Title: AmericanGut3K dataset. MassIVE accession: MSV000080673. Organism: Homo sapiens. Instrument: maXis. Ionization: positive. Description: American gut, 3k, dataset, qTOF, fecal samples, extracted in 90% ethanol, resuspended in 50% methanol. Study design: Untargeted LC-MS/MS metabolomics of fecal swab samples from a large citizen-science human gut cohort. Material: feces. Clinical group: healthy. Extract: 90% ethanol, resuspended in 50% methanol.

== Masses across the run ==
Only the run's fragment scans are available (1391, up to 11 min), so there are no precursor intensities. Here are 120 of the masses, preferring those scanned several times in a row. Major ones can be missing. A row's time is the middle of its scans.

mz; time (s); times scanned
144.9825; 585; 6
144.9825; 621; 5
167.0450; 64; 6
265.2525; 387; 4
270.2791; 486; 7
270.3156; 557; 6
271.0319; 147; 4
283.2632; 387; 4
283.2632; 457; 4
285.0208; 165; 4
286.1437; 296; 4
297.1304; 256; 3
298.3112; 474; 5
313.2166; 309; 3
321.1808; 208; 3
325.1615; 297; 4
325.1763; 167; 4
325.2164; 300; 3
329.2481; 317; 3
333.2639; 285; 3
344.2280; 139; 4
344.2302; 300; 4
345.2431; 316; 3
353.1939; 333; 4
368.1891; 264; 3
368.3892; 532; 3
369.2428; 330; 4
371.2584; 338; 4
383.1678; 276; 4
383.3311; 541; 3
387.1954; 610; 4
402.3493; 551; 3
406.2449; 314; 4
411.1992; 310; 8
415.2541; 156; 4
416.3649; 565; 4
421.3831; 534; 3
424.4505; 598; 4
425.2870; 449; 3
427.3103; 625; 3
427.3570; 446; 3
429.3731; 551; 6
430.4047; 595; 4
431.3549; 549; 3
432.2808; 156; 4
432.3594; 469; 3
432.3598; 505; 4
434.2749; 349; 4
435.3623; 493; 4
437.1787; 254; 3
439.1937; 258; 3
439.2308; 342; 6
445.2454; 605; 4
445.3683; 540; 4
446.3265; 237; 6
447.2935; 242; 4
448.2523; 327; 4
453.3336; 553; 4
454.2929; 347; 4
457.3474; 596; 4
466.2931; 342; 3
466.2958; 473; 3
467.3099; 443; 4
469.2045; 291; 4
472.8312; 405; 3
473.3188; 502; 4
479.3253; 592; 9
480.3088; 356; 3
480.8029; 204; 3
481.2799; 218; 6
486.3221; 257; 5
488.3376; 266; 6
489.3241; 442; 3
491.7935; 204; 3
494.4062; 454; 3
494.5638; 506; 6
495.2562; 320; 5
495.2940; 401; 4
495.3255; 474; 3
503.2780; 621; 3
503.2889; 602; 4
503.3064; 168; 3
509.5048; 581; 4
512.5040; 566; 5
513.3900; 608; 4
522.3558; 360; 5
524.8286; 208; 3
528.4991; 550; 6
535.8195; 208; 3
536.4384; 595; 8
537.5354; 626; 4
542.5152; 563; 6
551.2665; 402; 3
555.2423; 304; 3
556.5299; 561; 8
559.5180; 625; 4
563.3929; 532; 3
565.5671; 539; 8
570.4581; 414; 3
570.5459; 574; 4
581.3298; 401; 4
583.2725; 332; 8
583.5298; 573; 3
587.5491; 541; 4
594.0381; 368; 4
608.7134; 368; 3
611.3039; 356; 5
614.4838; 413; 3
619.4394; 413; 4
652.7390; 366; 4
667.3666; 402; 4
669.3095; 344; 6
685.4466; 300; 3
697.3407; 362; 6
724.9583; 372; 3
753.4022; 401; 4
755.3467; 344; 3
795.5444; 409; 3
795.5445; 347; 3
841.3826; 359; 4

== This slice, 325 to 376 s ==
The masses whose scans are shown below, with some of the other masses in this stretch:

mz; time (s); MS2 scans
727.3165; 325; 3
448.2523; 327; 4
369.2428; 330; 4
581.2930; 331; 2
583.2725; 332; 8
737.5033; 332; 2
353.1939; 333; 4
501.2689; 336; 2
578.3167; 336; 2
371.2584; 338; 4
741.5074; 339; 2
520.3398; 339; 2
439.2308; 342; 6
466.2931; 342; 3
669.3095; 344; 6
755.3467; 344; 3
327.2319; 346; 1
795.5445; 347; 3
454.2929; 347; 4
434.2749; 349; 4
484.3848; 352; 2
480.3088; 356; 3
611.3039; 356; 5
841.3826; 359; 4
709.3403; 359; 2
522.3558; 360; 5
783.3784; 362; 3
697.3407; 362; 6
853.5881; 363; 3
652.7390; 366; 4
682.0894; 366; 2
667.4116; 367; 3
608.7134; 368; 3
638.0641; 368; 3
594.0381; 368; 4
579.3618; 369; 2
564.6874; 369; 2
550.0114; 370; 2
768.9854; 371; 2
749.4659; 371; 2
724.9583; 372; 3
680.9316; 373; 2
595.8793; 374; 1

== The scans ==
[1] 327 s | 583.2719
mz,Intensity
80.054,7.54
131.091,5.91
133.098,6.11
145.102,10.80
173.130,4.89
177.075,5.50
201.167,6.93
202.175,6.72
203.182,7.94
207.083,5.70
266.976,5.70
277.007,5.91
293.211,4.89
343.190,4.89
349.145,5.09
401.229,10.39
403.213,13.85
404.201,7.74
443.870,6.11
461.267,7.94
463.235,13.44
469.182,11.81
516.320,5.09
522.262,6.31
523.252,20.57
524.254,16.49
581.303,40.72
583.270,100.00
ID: Ion formula probably C27H44NaO12+. A better scan would help confirm this.

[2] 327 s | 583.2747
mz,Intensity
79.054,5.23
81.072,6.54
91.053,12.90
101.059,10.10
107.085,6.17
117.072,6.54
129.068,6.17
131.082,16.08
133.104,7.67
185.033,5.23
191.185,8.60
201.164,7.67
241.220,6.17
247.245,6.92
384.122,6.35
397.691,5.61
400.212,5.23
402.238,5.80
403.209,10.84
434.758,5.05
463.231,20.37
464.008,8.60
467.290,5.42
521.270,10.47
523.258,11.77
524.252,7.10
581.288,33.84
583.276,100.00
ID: Losses from the precursor: C6H12O6 to 403.209. By mass alone: 107.085 C8H11+, 79.054 C6H7+.

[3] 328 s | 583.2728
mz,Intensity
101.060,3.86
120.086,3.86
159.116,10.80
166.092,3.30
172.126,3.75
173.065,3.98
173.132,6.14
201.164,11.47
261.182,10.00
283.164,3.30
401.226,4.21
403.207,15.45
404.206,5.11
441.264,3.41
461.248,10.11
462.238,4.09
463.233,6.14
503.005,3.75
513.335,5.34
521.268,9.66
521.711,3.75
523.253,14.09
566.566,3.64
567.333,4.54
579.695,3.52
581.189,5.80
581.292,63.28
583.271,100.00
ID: Ion formula probably C27H44NaO12+. A better scan would help confirm this.
Annotated peaks:
  101.060 = C5H9O2+
  159.116 = C12H15+
  173.132 = C13H17+
  201.164 = C15H21+
  401.226 = C22H34NaO5+
  403.207 = C21H32NaO6+
  461.248 = C24H38NaO7+
  463.233 = C25H35O8+
  521.268 = C26H42NaO9+ (loss of CH2O3)
  583.271 = precursor

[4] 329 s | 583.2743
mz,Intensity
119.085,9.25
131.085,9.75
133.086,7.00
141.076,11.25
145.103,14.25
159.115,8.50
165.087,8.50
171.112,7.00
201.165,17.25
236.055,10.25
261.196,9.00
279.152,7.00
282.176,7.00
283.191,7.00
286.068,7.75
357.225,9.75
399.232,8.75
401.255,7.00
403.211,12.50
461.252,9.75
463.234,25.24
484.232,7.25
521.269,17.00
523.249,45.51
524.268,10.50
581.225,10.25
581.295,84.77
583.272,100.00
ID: Ion formula probably C27H44NaO12+. A better scan would help confirm this.

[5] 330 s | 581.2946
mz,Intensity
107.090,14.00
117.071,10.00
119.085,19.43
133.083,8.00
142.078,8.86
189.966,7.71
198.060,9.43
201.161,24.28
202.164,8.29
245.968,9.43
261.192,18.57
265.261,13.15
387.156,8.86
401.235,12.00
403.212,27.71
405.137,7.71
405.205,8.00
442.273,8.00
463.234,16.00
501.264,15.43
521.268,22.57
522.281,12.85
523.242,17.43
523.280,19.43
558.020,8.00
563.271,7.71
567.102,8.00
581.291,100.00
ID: Ion formula probably C30H45O11+. A better scan would help confirm this.

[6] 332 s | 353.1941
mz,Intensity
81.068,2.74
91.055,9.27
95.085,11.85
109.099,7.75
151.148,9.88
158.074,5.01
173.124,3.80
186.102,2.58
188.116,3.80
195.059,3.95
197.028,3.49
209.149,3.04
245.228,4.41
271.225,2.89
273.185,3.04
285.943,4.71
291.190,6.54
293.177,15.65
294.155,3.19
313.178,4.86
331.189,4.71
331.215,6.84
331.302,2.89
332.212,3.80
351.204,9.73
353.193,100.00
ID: Composition C17H30NaO6+; not identified further. A better scan would help confirm this.

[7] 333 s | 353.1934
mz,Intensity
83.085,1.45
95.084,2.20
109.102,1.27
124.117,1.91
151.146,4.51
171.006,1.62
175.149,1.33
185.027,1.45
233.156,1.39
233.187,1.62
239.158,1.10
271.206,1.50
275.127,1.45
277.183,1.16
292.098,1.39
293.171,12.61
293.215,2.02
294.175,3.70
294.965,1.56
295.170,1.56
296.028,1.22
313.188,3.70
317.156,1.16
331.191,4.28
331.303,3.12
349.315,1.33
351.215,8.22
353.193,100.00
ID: Composition C17H30NaO6+; not identified further.

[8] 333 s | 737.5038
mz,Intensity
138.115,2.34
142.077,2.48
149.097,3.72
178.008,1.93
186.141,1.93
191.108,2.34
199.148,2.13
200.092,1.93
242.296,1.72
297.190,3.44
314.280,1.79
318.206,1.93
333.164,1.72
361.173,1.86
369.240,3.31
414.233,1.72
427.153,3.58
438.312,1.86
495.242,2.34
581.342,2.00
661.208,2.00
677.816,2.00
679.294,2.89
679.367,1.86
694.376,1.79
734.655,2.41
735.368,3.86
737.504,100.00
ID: Composition C36H74NaO13+; not identified further. This ion alone may not settle the call.

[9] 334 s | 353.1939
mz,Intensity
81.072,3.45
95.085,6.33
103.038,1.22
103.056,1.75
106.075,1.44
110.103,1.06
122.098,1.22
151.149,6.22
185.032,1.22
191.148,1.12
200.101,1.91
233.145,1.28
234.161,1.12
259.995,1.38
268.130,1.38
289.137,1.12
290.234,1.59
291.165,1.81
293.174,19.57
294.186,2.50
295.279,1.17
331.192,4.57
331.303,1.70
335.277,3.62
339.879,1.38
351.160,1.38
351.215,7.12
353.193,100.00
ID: Ion formula probably C17H30NaO6+.

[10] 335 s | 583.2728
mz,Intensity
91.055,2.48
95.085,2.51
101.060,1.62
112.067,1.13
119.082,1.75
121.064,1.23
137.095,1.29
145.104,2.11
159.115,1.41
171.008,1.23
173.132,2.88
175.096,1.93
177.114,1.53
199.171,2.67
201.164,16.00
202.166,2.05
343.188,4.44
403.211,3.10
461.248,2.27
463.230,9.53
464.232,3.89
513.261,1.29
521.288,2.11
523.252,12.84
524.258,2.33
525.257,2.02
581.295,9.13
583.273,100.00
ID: Likely formula C27H44O12 ([M+Na]+, ion C27H44NaO12+).
Annotated peaks:
  95.085 = C7H11+
  101.060 = C5H9O2+
  121.064 = C8H9O+
  137.095 = C9H13O+
  173.132 = C13H17+
  175.096 = C8H15O4+
  201.164 = C15H21+
  343.188 = C19H28NaO4+
  461.248 = C24H38NaO7+
  583.273 = precursor

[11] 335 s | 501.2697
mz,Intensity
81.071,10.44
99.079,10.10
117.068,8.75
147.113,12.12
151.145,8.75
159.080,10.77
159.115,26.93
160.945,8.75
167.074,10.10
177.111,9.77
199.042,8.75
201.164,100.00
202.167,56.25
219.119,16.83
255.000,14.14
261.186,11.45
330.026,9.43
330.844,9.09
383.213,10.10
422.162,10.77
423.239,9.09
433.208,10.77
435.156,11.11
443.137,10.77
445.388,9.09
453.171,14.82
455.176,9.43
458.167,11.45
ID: Ion formula probably C25H41O10+. Some main peaks are unassigned, so the spectrum may be mixed.

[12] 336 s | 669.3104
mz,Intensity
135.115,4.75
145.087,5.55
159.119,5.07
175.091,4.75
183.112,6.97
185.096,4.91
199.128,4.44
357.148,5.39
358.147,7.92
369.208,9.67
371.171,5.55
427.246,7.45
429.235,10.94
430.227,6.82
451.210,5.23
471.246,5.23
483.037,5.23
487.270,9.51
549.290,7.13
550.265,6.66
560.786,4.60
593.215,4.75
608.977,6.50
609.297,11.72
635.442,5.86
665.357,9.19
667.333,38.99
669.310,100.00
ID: Ion formula probably C31H50NaO14+. A better scan would help confirm this.

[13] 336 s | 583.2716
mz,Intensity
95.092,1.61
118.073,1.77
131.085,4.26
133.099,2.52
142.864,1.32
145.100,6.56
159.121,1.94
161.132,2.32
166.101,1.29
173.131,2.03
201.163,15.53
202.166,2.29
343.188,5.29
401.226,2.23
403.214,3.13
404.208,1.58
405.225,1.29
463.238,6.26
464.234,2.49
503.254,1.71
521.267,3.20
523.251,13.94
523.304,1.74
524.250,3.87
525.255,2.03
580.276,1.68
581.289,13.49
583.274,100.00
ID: Likely formula C27H44O12 ([M+Na]+, ion C27H44NaO12+).
Annotated peaks:
  131.085 = C10H11+
  145.100 = C11H13+
  161.132 = C12H17+
  173.131 = C13H17+
  201.163 = C15H21+
  343.188 = C19H28NaO4+
  403.214 = C16H35O11+
  464.234 = C23H37NaO8+•
  523.251 = C25H40NaO10+ (loss of C2H4O2)
  583.274 = precursor

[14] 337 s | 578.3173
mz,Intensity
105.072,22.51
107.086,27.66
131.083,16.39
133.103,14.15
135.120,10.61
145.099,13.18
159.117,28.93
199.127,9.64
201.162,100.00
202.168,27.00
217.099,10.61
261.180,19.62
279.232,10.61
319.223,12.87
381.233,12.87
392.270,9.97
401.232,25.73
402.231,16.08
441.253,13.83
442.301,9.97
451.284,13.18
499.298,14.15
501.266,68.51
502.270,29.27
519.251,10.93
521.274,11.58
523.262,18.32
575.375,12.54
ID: Elutes with scan 10, and the two masses fit one molecule, C27H44O12, as [M+Na]+ there and [M+NH4]+ here. The ion is then C27H48NO12+.
Annotated peaks:
  107.086 = C8H11+
  159.117 = C12H15+
  201.162 = C15H21+
  217.099 = C17H13+
  279.232 = C18H31O2+
  401.232 = C24H33O5+
  402.231 = C16H36NO10+
  442.301 = C20H44NO9+
  501.266 = C25H41O10+ (loss of C2H7NO2)
  523.262 = C23H41NO12+•
Structure candidates for C27H44O12 [M+NH4]+, most likely first:
  CC(C)C1CCC(COC2OC(CO)C(O)C(O)C2O)=C2CCC(COC3OC(CO)C(O)C(O)C3O)=CC21: 0.09
  CC1=CCC2C(C)(COC(=O)CC(C)(O)CC(=O)O)CC(O)CC2(C)C1COC1OC(CO)C(O)C(O)C1O: 0.05
  CC1=CC2C(=C(COC3OC(CO)C(O)C(O)C3O)CCC2C(C)COC2OC(CO)C(O)C(O)C2O)CC1: 0.04
  other: 0.82

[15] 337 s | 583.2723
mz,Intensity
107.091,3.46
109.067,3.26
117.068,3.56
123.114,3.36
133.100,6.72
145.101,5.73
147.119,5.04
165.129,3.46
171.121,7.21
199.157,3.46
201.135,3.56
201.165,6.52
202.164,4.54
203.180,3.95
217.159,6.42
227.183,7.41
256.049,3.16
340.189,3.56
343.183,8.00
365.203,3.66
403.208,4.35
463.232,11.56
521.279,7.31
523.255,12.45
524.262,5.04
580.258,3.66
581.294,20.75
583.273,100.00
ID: Ion formula probably C27H44NaO12+. A better scan would help confirm this.

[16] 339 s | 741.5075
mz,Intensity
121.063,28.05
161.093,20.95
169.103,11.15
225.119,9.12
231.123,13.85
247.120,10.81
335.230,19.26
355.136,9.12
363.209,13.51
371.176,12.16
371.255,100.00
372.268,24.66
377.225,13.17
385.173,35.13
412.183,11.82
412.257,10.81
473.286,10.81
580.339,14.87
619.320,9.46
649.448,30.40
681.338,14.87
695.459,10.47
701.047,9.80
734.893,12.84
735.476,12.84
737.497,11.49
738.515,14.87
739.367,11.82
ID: Ion formula probably C48H69O6+. A better scan would help confirm this.

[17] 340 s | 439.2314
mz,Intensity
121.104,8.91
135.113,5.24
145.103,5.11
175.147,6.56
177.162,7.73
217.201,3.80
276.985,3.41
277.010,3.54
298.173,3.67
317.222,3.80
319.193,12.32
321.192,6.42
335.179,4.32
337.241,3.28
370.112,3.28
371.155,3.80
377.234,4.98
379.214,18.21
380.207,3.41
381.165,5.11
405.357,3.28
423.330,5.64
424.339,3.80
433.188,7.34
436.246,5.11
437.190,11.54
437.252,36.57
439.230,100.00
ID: Ion formula probably C21H36NaO8+. A better scan would help confirm this.

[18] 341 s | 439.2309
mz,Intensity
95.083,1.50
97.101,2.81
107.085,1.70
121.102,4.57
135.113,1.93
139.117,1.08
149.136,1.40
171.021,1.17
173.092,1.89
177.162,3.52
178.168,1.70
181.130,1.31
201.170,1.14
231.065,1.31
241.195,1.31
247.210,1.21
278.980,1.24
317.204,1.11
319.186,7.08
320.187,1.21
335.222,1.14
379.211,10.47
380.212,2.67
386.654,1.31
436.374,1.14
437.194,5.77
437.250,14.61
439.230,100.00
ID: Composition C21H36NaO8+; not identified further. A better scan would help confirm this.
Annotated peaks:
  97.101 = C7H13+
  107.085 = C8H11+
  173.092 = C10H14NaO+
  231.065 = C13H11O4+
  241.195 = C18H25+
  319.186 = C17H28NaO4+
  335.222 = C20H31O4+
  379.211 = C21H31O6+
  439.230 = precursor

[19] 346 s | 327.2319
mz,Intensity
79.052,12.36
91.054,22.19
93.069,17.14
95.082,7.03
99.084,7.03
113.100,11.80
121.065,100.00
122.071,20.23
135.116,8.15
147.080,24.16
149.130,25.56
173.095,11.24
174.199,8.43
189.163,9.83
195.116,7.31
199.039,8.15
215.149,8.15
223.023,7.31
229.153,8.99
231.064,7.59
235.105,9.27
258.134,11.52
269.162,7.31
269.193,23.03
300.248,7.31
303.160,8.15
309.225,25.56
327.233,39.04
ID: Likely formula C22H30O2 ([M+H]+, ion C22H31O2+).
Annotated peaks:
  91.054 = C7H7+
  93.069 = C7H9+
  121.065 = C8H9O+
  122.071 = C8H10O+•
  135.116 = C10H15+
  147.080 = C10H11O+
  173.095 = C12H13O+
  189.163 = C14H21+
  195.116 = C15H15+
  327.233 = precursor
Structure candidates for C22H30O2 [M+H]+, most likely first:
  CC(C=O)C1CCC2C3CCC4=CC(=O)C=CC4(C)C3CCC12C: 0.15
  CC(=O)C1(C)CCC2C3CCC4=CC(=O)C=CC4(C)C3CCC21C: 0.14
  CCC(=O)C1CCC2C3CCC4=CC(=O)C=CC4(C)C3CCC12C: 0.06
  other: 0.65

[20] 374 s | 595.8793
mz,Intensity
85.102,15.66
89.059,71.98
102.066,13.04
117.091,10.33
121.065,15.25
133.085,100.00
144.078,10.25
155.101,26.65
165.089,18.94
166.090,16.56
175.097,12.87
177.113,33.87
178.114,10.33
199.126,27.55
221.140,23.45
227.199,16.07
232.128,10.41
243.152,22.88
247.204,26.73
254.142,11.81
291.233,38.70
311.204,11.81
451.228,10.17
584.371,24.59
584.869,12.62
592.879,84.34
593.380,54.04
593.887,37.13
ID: By mass alone: 121.065 C8H9O+, 117.091 C6H13O2+, 89.059 C4H9O2+. Possible markers: 89.059 (polyethylene glycol unit).

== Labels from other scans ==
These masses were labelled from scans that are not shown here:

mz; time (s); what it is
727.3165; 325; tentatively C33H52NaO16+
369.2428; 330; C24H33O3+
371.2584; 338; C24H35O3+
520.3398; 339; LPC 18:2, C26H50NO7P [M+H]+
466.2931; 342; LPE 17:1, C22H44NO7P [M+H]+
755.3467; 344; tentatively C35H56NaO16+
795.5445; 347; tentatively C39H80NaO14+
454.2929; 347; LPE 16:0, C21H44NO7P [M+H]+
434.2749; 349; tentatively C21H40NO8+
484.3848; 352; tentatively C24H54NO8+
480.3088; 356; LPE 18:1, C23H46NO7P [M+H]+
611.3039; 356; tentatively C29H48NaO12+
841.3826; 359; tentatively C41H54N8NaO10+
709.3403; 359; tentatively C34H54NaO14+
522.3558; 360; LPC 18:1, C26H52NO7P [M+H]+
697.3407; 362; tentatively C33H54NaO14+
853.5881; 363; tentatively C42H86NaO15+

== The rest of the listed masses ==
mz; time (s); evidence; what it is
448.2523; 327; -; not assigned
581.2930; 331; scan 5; tentatively C30H45O11+
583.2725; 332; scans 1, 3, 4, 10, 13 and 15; probably C27H44O12 [M+Na]+
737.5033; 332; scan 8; probably C36H74NaO13+
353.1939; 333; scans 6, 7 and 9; probably C17H30NaO6+
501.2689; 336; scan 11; tentatively C25H41O10+ (the spectrum may be mixed)
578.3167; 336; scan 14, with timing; probably [M+NH4]+ of the molecule that gives 583.2725 (C27H44O12)
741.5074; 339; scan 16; tentatively C48H69O6+
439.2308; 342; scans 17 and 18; tentatively C21H36NaO8+
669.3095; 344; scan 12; tentatively C31H50NaO14+
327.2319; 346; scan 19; probably C22H30O2 [M+H]+
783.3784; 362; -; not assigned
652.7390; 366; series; likely an ethoxylated polymer, in a series 44.026 Da apart in neutral mass
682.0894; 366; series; likely an ethoxylated polymer, in a series 44.026 Da apart in neutral mass
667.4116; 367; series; likely an ethoxylated polymer, in a series 44.026 Da apart in neutral mass
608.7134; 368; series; likely an ethoxylated polymer, in a series 44.026 Da apart in neutral mass
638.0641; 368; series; likely an ethoxylated polymer, in a series 44.026 Da apart in neutral mass
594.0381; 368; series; likely an ethoxylated polymer, in a series 44.026 Da apart in neutral mass
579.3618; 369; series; likely an ethoxylated polymer, in a series 44.026 Da apart in neutral mass
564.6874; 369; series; likely an ethoxylated polymer, in a series 44.026 Da apart in neutral mass
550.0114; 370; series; likely an ethoxylated polymer, in a series 44.026 Da apart in neutral mass
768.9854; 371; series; likely an ethoxylated polymer, in a series 44.026 Da apart in neutral mass
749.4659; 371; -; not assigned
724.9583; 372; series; likely an ethoxylated polymer, in a series 44.026 Da apart in neutral mass
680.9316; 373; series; likely an ethoxylated polymer, in a series 44.026 Da apart in neutral mass
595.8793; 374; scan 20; not assigned

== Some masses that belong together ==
- At 332 s, 2 masses probably come from one molecule, C27H44O12: 583.2725 [M+Na]+ and 578.3167 [M+NH4]+.